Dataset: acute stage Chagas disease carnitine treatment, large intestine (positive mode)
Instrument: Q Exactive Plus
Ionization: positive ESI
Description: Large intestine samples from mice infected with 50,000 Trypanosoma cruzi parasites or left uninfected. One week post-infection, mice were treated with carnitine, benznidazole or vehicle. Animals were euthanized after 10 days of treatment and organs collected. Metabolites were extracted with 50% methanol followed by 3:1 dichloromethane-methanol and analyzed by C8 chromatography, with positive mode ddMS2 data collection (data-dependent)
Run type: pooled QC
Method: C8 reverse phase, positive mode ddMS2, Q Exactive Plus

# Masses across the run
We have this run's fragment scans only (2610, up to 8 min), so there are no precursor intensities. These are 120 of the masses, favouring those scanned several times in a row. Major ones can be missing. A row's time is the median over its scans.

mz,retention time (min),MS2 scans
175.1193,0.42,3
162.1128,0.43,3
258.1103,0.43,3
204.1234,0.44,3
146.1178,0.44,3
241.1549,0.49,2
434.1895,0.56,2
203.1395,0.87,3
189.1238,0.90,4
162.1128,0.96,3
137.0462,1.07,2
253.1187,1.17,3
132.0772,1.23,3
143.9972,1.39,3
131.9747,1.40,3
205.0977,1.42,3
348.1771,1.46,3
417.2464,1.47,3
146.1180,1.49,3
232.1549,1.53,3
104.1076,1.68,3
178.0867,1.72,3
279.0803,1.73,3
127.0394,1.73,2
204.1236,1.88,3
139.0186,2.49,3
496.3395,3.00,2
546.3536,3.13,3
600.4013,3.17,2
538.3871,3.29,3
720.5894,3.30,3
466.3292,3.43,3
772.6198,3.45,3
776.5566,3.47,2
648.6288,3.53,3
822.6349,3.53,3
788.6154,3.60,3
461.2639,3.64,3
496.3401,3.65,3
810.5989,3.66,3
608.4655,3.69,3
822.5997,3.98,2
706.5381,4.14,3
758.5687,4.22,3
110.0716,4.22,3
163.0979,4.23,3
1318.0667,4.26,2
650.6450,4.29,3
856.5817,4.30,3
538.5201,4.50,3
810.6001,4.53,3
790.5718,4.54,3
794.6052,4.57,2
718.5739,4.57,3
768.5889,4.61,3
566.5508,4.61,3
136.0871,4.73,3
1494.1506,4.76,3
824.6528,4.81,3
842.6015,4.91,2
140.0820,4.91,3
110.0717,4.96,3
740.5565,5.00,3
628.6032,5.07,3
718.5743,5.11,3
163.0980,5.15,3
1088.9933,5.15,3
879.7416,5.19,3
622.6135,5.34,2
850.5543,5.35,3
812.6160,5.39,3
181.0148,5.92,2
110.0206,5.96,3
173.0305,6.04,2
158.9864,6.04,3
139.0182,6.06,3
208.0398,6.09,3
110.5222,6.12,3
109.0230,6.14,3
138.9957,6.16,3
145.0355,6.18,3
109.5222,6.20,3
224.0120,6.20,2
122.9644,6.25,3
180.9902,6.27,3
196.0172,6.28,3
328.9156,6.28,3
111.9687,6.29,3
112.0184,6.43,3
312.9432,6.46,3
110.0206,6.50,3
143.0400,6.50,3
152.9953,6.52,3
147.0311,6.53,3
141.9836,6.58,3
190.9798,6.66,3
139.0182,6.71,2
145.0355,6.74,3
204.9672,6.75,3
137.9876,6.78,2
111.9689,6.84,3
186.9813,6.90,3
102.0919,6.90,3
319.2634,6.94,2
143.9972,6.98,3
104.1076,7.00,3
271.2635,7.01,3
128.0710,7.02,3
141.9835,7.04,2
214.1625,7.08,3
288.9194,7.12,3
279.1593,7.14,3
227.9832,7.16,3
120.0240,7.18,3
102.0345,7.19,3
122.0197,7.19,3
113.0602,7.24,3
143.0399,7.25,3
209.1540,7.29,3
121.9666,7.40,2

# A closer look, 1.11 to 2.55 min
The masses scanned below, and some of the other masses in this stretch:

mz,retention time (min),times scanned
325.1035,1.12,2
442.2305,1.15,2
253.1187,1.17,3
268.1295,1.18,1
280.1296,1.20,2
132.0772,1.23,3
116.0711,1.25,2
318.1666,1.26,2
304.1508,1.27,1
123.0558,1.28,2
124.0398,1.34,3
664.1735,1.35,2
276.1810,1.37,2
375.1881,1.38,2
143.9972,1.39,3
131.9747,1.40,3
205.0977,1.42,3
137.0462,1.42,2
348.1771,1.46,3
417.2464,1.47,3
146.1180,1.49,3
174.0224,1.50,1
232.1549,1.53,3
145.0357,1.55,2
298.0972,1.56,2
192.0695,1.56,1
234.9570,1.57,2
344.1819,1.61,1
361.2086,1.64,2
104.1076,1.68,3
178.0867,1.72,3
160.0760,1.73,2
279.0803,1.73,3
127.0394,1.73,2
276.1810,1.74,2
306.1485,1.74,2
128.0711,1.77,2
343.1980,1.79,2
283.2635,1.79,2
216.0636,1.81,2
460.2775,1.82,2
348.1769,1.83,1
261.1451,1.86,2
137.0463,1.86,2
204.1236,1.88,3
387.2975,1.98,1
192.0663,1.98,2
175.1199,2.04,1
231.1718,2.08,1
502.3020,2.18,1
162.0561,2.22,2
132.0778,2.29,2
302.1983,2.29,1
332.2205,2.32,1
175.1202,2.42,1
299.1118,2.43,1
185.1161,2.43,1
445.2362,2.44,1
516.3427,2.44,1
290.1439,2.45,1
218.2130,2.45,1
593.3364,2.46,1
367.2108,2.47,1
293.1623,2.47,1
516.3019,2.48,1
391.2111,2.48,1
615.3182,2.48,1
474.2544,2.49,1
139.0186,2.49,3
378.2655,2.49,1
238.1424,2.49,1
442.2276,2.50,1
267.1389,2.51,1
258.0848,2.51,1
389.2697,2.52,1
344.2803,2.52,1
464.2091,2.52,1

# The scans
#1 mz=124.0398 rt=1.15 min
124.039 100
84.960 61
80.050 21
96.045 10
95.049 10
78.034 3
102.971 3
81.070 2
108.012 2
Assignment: Ion formula C6H6NO2+; adduct and structure open.

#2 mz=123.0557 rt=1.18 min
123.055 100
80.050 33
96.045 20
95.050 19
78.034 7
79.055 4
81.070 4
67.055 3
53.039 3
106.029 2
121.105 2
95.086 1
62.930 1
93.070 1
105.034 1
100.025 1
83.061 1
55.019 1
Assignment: C6H6N2O, [M+H]+: Nicotinamide or an isomer (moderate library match). NC(=O)c1cccnc1 The spectrum does not separate it from Isonicotinamide (NC(=O)c1ccncc1). Compound class: Pyridines and derivatives.
Peak assignments: m/z 123.055 C6H7N2O+ (precursor) | m/z 106.029 C6H4NO+ (loss of NH3) | m/z 96.045 C5H6NO+ (loss of HCN) | m/z 80.050 C5H6N+ (loss of HNCO) | m/z 78.034 C5H4N+ (loss of CH3NO) | m/z 53.039 C4H5+ (loss of C2H2N2O)

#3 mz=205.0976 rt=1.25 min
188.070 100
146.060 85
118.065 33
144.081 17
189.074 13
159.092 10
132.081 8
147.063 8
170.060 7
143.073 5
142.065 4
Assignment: Level 2: Tryptophan | C11H12N2O2 | [M+H]+ | OC(=O)C(N)Cc1c[nH]c2ccccc12 Isomers are not excluded. Compound class: Organoheterocyclic compounds / Indoles and derivatives.
Peak assignments: m/z 188.070 C11H10NO2+ (loss of NH3) | m/z 170.060 C11H8NO+ (loss of H2O + NH3) | m/z 159.092 C10H11N2+ tryptophan immonium | m/z 146.060 C9H8NO+ (loss of C2H5NO) | m/z 144.081 C10H10N+ (loss of CH3NO2) | m/z 142.065 C10H8N+ (loss of CH5NO2) | m/z 132.081 C9H10N+ (loss of C2H3NO2) | m/z 118.065 C8H8N+ (loss of C3H5NO2)

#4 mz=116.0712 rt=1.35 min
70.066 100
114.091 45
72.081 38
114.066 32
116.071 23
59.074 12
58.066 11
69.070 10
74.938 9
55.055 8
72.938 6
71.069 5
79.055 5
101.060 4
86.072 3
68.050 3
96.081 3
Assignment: Likely formula C5H9NO2 ([M+H]+, ion C5H10NO2+). Likely class: Carboxylic acids and derivatives.
Peak assignments: m/z 116.071 C5H10NO2+ (precursor) | m/z 72.081 C4H10N+ (loss of CO2) | m/z 70.066 C4H8N+ (loss of CH2O2) | m/z 58.066 C3H8N+ (loss of C2H2O2) | m/z 55.055 C4H7+ (loss of CH3NO2)
Ranked candidates for C5H9NO2 [M+H]+: Proline, O=C(O)C1CCCN1: 0.33 | 2-imino-3-methylbutanoic acid, CC(C)C(=N)C(=O)O: 0.04 | 2-(prop-1-enylamino)acetic acid, CC=CNCC(=O)O: 0.03 | something else: 0.60

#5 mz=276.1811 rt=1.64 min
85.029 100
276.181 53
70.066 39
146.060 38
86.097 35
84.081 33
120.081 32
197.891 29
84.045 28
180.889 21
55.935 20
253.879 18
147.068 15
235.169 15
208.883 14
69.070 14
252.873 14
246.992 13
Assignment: A weak lead: CAR 6:0;O, C13H25NO5, [M+H]+. This scan alone may not settle the call.
Peak assignments: m/z 276.181 C13H26NO5+ (precursor) | m/z 147.068 C9H9NO+• | m/z 146.060 C9H8NO+ | m/z 120.081 C8H10N+ | m/z 86.097 C5H12N+ | m/z 85.029 C4H5O2+ | m/z 84.081 C5H10N+ | m/z 84.045 C4H6NO+ | m/z 70.066 C4H8N+ | m/z 69.070 C5H9+

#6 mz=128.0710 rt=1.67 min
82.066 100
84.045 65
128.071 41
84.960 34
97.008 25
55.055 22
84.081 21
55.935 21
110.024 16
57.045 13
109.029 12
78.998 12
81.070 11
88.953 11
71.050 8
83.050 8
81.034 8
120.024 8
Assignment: Ion formula probably C6H10NO2+. This spectrum alone may not be enough to confirm it.
Peak assignments: m/z 128.071 C6H10NO2+ (precursor) | m/z 84.081 C5H10N+ (loss of CO2) | m/z 84.045 C4H6NO+ (loss of C2H4O) | m/z 83.050 C5H7O+ (loss of CH3NO) | m/z 82.066 C5H8N+ (loss of CH2O2) | m/z 81.034 C5H5O+ (loss of CH5NO) | m/z 71.050 C4H7O+ (loss of C2H3NO) | m/z 55.055 C4H7+ (loss of C2H3NO2)

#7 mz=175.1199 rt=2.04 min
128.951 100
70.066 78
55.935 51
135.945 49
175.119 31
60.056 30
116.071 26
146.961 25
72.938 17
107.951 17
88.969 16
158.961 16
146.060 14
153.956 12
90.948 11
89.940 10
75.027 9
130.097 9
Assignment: Ion formula C6H15N4O2+; adduct and structure open. Some main peaks are unassigned, so the spectrum may be mixed.

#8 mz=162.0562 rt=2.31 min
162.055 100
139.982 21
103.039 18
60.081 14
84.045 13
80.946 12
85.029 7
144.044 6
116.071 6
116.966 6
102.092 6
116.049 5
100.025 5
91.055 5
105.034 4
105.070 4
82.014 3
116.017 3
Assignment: Ion formula probably C9H8NO2+.

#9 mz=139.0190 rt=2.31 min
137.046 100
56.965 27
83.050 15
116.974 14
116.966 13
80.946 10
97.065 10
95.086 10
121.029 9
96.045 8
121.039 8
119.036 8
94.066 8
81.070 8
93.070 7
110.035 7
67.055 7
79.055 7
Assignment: Likely inorganic or metal-containing ion. This scan alone may not settle the call.

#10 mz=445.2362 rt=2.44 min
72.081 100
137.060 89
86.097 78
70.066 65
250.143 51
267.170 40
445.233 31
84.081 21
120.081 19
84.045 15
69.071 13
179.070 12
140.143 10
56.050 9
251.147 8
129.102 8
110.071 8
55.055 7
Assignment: [M+H]+ of C24H32N2O6; best candidate, uncertain: JBIR-94, COc1cc(CCC(=O)NCCCCNC(=O)CCc2ccc(O)c(OC)c2)ccc1O. Likely class: Phenols.
Peak assignments: m/z 445.233 C24H33N2O6+ (precursor) | m/z 267.170 C14H23N2O3+ | m/z 250.143 C14H20NO3+ | m/z 179.070 C10H11O3+ | m/z 140.143 C9H18N+ | m/z 137.060 C8H9O2+ | m/z 129.102 C6H13N2O+ | m/z 120.081 C8H10N+ | m/z 86.097 C5H12N+ | m/z 84.081 C5H10N+ | m/z 84.045 C4H6NO+ | m/z 72.081 C4H10N+ | m/z 70.066 C4H8N+ | m/z 69.071 C5H9+ | m/z 56.050 C3H6N+ | m/z 55.055 C4H7+
Ranked candidates for C24H32N2O6 [M+H]+: JBIR-94, COc1cc(CCC(=O)NCCCCNC(=O)CCc2ccc(O)c(OC)c2)ccc1O: 0.60 | COc1ccc(CCC(=O)NCCCCNC(=O)CCc2ccc(OC)c(O)c2)cc1O (in silico): 0.03 | something else: 0.37

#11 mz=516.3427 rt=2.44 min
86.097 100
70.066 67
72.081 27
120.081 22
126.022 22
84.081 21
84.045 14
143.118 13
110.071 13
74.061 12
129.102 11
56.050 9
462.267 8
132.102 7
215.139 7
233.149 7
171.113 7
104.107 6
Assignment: Low-mass fragments fit 120.081 C8H10N+, 110.071 C5H8N3+, 104.107 C5H14NO+, 86.097 C5H12N+, 84.081 C5H10N+, 84.045 C4H6NO+, 74.061 C3H8NO+, 72.081 C4H10N+, 70.066 C4H8N+, 56.050 C3H6N+. Often a marker: 120.081 (phenylalanine immonium), 86.097 (leucine or isoleucine immonium), 84.081 (lysine or pipecolate immonium); isomers are possible. Tentative formulas, best first: C29H46N3O5+ 0.14. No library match.

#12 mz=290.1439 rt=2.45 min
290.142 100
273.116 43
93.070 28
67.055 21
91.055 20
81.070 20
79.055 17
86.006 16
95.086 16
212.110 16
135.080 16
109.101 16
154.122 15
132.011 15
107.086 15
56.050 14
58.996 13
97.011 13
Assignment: Ion formula probably C13H24NO4S+.
Peak assignments: m/z 290.142 C13H24NO4S+ (precursor) | m/z 273.116 C13H21O4S+ (loss of NH3) | m/z 212.110 C11H18NOS+ (loss of C2H6O3) | m/z 154.122 C9H16NO+ | m/z 135.080 C9H11O+ | m/z 132.011 C4H6NO2S+ | m/z 109.101 C8H13+ | m/z 107.086 C8H11+ | m/z 97.011 C5H5S+ | m/z 95.086 C7H11+ | m/z 93.070 C7H9+ | m/z 91.055 C7H7+ | m/z 86.006 C3H4NS+ | m/z 81.070 C6H9+ | m/z 79.055 C6H7+ | m/z 67.055 C5H7+ | m/z 58.996 C2H3S+ | m/z 56.050 C3H6N+

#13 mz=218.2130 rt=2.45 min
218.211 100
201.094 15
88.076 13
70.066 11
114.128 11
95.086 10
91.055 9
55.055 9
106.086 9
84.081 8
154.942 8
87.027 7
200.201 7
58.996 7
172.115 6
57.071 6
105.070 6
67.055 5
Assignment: Low-mass fragments fit 114.128 C7H16N+, 106.086 C4H12NO2+, 88.076 C4H10NO+, 57.071 C4H9+. No confident formula. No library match.

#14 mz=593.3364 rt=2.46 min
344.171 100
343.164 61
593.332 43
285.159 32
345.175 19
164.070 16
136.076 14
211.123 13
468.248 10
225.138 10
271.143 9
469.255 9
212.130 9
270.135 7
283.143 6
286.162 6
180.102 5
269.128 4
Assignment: Likely formula C33H44N4O6 ([M+H]+, ion C33H45N4O6+). Likely class: Tetrapyrroles and derivatives.
Peak assignments: m/z 593.332 C33H45N4O6+ (precursor) | m/z 468.248 C26H34N3O5+ | m/z 344.171 C14H24N4O6+• | m/z 343.164 C19H23N2O4+ | m/z 285.159 C17H21N2O2+ | m/z 283.143 C17H19N2O2+ | m/z 271.143 C16H19N2O2+ | m/z 270.135 C13H20NO5+ | m/z 269.128 C16H17N2O2+ | m/z 225.138 C15H17N2+ | m/z 212.130 C11H18NO3+ | m/z 211.123 C14H15N2+ | m/z 180.102 C10H14NO2+ | m/z 164.070 C9H10NO2+ | m/z 136.076 C8H10NO+
Ranked candidates for C33H44N4O6 [M+H]+: CCC1=C(C)C(=O)NC1CC1=NC(=Cc2[nH]c(CC3NC(=O)C(CC)C3C)c(C)c2CCC(=O)O)C(CCC(=O)O)=C1C (in silico): 0.12 | CCC=C(C)C(Cc1[nH]c(C=C2N=C(CC3NC(=O)C(C)=C3CC)C(C)=C2CCC(=O)O)c(CCC(=O)O)c1C)NC=O: 0.04 | something else: 0.84

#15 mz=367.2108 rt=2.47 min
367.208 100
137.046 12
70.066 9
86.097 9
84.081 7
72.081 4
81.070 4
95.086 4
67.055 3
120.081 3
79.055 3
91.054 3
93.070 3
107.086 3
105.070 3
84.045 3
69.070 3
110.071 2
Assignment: Low-mass fragments fit 120.081 C8H10N+, 110.071 C5H8N3+, 107.086 C8H11+, 105.070 C8H9+, 95.086 C7H11+, 93.070 C7H9+, 91.054 C7H7+, 86.097 C5H12N+, 84.081 C5H10N+, 84.045 C4H6NO+, 81.070 C6H9+, 79.055 C6H7+, 72.081 C4H10N+, 70.066 C4H8N+, 69.070 C5H9+, 67.055 C5H7+. Often a marker: 120.081 (phenylalanine immonium), 110.071 (histidine immonium), 91.054 (benzyl or tropylium); isomers are possible. No confident formula. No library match.

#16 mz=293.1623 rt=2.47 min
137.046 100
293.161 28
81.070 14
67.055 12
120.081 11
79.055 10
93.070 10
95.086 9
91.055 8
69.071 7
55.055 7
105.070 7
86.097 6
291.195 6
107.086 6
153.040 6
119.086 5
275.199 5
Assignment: Low-mass fragments fit 120.081 C8H10N+, 119.086 C9H11+, 107.086 C8H11+, 105.070 C8H9+, 95.086 C7H11+, 93.070 C7H9+, 91.055 C7H7+, 86.097 C5H12N+, 81.070 C6H9+, 79.055 C6H7+, 69.071 C5H9+, 67.055 C5H7+, 55.055 C4H7+. No confident formula. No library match.

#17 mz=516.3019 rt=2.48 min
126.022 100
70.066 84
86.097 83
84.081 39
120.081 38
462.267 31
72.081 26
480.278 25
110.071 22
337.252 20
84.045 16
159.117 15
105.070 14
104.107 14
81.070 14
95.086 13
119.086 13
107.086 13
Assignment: Likely formula C26H45NO7S ([M+H]+, ion C26H46NO7S+). Likely class: Steroids and steroid derivatives.
Peak assignments: m/z 480.278 C26H42NO5S+ (loss of 2 H2O) | m/z 462.267 C26H40NO4S+ (loss of 3 H2O) | m/z 337.252 C24H33O+ | m/z 159.117 C12H15+ | m/z 126.022 C2H8NO3S+ | m/z 120.081 C8H10N+ | m/z 119.086 C9H11+ | m/z 107.086 C8H11+ | m/z 105.070 C8H9+ | m/z 104.107 C5H14NO+ | m/z 95.086 C7H11+ | m/z 86.097 C5H12N+ | m/z 84.081 C5H10N+ | m/z 84.045 C4H6NO+ | m/z 81.070 C6H9+ | m/z 72.081 C4H10N+ | m/z 70.066 C4H8N+
Ranked candidates for C26H45NO7S [M+H]+: CC(CCC(=O)NCCS(=O)(=O)O)C1CCC2C3(O)CCC4CC(O)CCC4(C)C3CC(O)C12C: 0.08 | taurohyocholic acid, CC(CCC(=O)NCCS(=O)(=O)O)C1CCC2C3C(O)C(O)C4CC(O)CCC4(C)C3CCC12C: 0.03 | something else: 0.89

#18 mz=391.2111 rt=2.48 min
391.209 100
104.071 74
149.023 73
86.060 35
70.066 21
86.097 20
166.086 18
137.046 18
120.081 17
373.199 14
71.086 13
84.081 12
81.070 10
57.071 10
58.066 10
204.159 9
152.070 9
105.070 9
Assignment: Low-mass fragments fit 120.081 C8H10N+, 105.070 C8H9+, 104.071 C4H10NO2+, 86.097 C5H12N+, 86.060 C4H8NO+, 84.081 C5H10N+, 81.070 C6H9+, 71.086 C5H11+, 70.066 C4H8N+, 58.066 C3H8N+, 57.071 C4H9+. Often a marker: 120.081 (phenylalanine immonium), 86.097 (leucine or isoleucine immonium), 84.081 (lysine or pipecolate immonium); isomers are possible. No confident formula. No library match.

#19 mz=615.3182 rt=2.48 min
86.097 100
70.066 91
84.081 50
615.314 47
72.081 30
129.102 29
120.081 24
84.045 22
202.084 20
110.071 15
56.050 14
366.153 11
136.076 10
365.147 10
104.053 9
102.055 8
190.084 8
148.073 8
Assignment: Appears at about the same time as scan 14, and the two masses fit one molecule, C33H44N4O6, as [M+H]+ there and [M+Na]+ here. So this ion is probably C33H44N4NaO6+.
Peak assignments: m/z 615.314 C33H44N4NaO6+ (precursor) | m/z 190.084 C9H13NNaO2+ | m/z 148.073 C7H11NNaO+ | m/z 136.076 C8H10NO+ | m/z 129.102 C6H13N2O+ | m/z 120.081 C8H10N+ | m/z 110.071 C5H8N3+ | m/z 102.055 C4H8NO2+ | m/z 86.097 C5H12N+ | m/z 84.081 C5H10N+ | m/z 84.045 C4H6NO+ | m/z 72.081 C4H10N+ | m/z 70.066 C4H8N+ | m/z 56.050 C3H6N+

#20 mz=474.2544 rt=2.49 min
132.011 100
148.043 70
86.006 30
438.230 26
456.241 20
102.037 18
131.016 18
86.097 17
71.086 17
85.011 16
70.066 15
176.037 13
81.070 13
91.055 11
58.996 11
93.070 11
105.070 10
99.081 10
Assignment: Likely formula C23H39NO7S ([M+H]+, ion C23H40NO7S+). Likely class: Carboxylic acids and derivatives.
Peak assignments: m/z 456.241 C23H38NO6S+ (loss of H2O) | m/z 438.230 C23H36NO5S+ (loss of 2 H2O) | m/z 176.037 C6H10NO3S+ | m/z 148.043 C5H10NO2S+ | m/z 132.011 C4H6NO2S+ | m/z 131.016 C5H7O2S+ | m/z 105.070 C8H9+ | m/z 102.037 C4H8NS+ | m/z 99.081 C6H11O+ | m/z 93.070 C7H9+ | m/z 91.055 C7H7+ | m/z 86.097 C5H12N+ | m/z 86.006 C3H4NS+ | m/z 85.011 C4H5S+ | m/z 81.070 C6H9+ | m/z 71.086 C5H11+ | m/z 70.066 C4H8N+ | m/z 58.996 C2H3S+

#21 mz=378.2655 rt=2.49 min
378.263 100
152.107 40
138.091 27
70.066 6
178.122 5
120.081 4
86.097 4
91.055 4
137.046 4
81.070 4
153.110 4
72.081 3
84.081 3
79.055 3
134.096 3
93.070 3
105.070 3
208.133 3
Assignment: Tentative formulas, best first: C22H36NO4+ 0.85. If C22H36NO4+: fragment formulas: 208.133 C12H18NO2+, 178.122 C11H16NO+, 152.107 C9H14NO+, 138.091 C8H12NO+, 134.096 C9H12N+, 120.081 C8H10N+, 105.070 C8H9+, 93.070 C7H9+, 91.055 C7H7+, 86.097 C5H12N+, 84.081 C5H10N+, 81.070 C6H9+, 79.055 C6H7+, 72.081 C4H10N+, 70.066 C4H8N+. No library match. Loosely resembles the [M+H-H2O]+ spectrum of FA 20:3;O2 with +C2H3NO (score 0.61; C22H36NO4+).

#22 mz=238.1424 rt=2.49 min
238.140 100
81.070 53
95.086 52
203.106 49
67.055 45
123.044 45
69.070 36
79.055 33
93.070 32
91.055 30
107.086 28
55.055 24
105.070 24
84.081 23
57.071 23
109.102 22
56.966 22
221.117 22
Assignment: Losses from the precursor: NH3 to 221.117, H2O + NH3 to 203.106. Low-mass fragments fit 123.044 C7H7O2+, 109.102 C8H13+, 107.086 C8H11+, 105.070 C8H9+, 95.086 C7H11+, 93.070 C7H9+, 91.055 C7H7+, 84.081 C5H10N+, 81.070 C6H9+, 79.055 C6H7+, 69.070 C5H9+, 67.055 C5H7+, 57.071 C4H9+, 55.055 C4H7+. Often a marker: 91.055 (benzyl or tropylium), 84.081 (lysine or pipecolate immonium); isomers are possible. No confident formula. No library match.

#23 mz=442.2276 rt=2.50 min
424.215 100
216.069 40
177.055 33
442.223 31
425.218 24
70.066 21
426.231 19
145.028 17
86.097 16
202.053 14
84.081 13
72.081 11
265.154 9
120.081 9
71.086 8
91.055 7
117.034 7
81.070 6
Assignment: Low-mass fragments fit 120.081 C8H10N+, 91.055 C7H7+, 86.097 C5H12N+, 84.081 C5H10N+, 81.070 C6H9+, 72.081 C4H10N+, 71.086 C5H11+, 70.066 C4H8N+. Often a marker: 86.097 (leucine or isoleucine immonium), 70.066 (proline immonium); isomers are possible. Tentative formulas, best first: C22H36NO6S+ 0.23. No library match.

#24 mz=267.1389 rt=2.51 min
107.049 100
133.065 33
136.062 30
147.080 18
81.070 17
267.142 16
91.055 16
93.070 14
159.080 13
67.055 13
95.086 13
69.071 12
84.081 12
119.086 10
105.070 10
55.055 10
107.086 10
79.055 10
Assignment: Low-mass fragments fit 119.086 C9H11+, 107.086 C8H11+, 107.049 C7H7O+, 105.070 C8H9+, 95.086 C7H11+, 93.070 C7H9+, 91.055 C7H7+, 84.081 C5H10N+, 81.070 C6H9+, 79.055 C6H7+, 69.071 C5H9+, 67.055 C5H7+, 55.055 C4H7+. Often a marker: 91.055 (benzyl or tropylium); isomers are possible. No confident formula. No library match.

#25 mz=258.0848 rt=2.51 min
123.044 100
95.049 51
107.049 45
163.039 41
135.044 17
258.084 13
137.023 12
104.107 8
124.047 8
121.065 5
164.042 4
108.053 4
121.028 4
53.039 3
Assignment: [M+H]+ of C15H12O4; best candidate, uncertain: Dihydrodaidzein, O=C1c2ccc(O)cc2OCC1c1ccc(O)cc1. The selected precursor is its M+1 isotope peak.

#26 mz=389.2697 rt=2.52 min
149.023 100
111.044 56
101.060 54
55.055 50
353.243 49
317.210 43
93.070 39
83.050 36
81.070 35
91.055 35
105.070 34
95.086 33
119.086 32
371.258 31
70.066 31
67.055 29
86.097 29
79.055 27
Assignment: Low-mass fragments fit 119.086 C9H11+, 105.070 C8H9+, 101.060 C5H9O2+, 95.086 C7H11+, 93.070 C7H9+, 91.055 C7H7+, 86.097 C5H12N+, 83.050 C5H7O+, 81.070 C6H9+, 79.055 C6H7+, 70.066 C4H8N+, 67.055 C5H7+, 55.055 C4H7+. Often a marker: 91.055 (benzyl or tropylium), 86.097 (leucine or isoleucine immonium), 70.066 (proline immonium); isomers are possible. No confident formula. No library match.

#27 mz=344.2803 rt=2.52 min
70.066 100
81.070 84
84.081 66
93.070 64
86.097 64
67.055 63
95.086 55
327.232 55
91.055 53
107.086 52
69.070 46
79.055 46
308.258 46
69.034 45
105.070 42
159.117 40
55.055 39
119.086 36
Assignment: Ion formula probably C19H38NO4+.
Peak assignments: m/z 308.258 C19H34NO2+ (loss of 2 H2O) | m/z 159.117 C12H15+ | m/z 119.086 C9H11+ | m/z 107.086 C8H11+ | m/z 105.070 C8H9+ | m/z 95.086 C7H11+ | m/z 93.070 C7H9+ | m/z 91.055 C7H7+ | m/z 81.070 C6H9+ | m/z 79.055 C6H7+ | m/z 69.070 C5H9+ | m/z 69.034 C4H5O+ | m/z 67.055 C5H7+ | m/z 55.055 C4H7+

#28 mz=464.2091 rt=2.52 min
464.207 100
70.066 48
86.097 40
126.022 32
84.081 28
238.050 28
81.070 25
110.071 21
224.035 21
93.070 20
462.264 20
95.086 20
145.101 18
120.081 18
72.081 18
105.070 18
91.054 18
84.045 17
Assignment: Low-mass fragments fit 145.101 C11H13+, 120.081 C8H10N+, 110.071 C5H8N3+, 105.070 C8H9+, 95.086 C7H11+, 93.070 C7H9+, 91.054 C7H7+, 86.097 C5H12N+, 84.081 C5H10N+, 84.045 C4H6NO+, 81.070 C6H9+, 72.081 C4H10N+, 70.066 C4H8N+. Often a marker: 120.081 (phenylalanine immonium), 110.071 (histidine immonium), 91.054 (benzyl or tropylium); isomers are possible. No confident formula. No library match.

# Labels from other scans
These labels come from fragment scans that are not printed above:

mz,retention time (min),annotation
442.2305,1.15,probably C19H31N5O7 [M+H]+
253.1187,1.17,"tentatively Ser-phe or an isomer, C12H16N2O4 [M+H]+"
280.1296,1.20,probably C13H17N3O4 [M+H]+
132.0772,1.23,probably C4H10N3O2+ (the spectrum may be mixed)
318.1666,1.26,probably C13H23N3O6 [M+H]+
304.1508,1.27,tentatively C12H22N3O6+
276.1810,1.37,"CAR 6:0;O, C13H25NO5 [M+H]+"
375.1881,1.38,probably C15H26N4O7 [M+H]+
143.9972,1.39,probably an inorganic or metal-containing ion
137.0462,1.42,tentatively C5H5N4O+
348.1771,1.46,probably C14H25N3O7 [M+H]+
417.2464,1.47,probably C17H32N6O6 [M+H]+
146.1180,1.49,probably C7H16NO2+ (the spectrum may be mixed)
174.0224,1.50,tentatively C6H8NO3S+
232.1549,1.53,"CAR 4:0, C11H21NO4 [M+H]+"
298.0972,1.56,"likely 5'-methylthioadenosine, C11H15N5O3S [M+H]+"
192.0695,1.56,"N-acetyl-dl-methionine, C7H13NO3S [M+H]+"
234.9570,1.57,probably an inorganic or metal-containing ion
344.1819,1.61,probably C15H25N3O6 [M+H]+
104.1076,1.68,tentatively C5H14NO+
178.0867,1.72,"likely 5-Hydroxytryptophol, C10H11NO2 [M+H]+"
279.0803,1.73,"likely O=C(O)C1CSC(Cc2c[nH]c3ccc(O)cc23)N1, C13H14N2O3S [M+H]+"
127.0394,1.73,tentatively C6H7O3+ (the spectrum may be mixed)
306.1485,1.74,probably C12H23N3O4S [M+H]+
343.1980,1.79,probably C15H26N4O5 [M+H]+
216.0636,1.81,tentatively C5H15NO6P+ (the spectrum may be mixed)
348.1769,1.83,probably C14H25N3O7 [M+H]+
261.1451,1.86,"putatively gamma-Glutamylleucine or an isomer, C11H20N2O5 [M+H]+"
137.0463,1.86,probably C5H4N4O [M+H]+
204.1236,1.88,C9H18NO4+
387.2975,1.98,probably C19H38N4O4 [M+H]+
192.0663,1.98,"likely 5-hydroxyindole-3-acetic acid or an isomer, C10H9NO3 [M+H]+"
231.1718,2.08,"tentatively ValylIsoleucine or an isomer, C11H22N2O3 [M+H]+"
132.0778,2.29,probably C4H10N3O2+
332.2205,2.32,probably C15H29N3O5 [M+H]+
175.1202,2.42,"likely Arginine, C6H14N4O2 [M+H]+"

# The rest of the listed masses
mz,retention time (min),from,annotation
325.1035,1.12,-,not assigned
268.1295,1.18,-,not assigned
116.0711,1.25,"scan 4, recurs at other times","probably C5H9NO2 [M+H]+ (perhaps background, or a peak's tail)"
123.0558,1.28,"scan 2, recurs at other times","tentatively Nicotinamide or an isomer, C6H6N2O [M+H]+ (perhaps background, or a peak's tail)"
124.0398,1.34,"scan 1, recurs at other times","probably C6H6NO2+ (perhaps background, or a peak's tail)"
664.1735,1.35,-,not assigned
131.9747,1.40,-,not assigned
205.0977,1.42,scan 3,"putatively Tryptophan, C11H12N2O2 [M+H]+"
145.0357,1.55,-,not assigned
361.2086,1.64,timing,probably [M+NH4]+ of the molecule that gives 344.1819 (C15H25N3O6)
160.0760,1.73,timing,probably [M+H-H2O]+ of the molecule that gives 178.0867 (likely 5-Hydroxytryptophol)
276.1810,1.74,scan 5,"tentatively CAR 6:0;O, C13H25NO5 [M+H]+"
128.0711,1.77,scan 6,tentatively C6H10NO2+
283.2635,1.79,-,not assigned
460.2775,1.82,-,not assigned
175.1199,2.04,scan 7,probably C6H15N4O2+ (the spectrum may be mixed)
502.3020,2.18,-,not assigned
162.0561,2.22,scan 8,tentatively C9H8NO2+
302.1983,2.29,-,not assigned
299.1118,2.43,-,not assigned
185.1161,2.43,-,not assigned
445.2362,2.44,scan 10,"tentatively JBIR-94, C24H32N2O6 [M+H]+"
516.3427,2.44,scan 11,not assigned
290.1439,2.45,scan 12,tentatively C13H24NO4S+
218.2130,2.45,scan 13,not assigned
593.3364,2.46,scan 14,probably C33H44N4O6 [M+H]+
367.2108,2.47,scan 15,not assigned
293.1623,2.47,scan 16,not assigned
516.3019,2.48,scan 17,probably C26H45NO7S [M+H]+
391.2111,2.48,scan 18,not assigned
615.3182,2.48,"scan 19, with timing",probably [M+Na]+ of the molecule that gives 593.3364 (C33H44N4O6)
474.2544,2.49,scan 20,probably C23H39NO7S [M+H]+
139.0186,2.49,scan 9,probably an inorganic or metal-containing ion
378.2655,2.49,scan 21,not assigned
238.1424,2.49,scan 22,not assigned
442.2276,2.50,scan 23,not assigned
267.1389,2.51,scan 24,not assigned
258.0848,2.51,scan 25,perhaps an isotope peak of C15H13O4+
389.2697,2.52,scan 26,not assigned
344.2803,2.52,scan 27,tentatively C19H38NO4+
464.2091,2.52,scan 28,not assigned

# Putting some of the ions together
- At 1.61 min, 2 masses probably come from one molecule, C15H25N3O6: 344.1819 [M+H]+ and 361.2086 [M+NH4]+.
- At 1.72 min, 2 masses probably come from one molecule, likely 5-Hydroxytryptophol (C10H11NO2): 178.0867 [M+H]+ and 160.0760 [M+H-H2O]+.
- At 2.46 min, 2 masses probably come from one molecule, C33H44N4O6: 593.3364 [M+H]+ and 615.3182 [M+Na]+.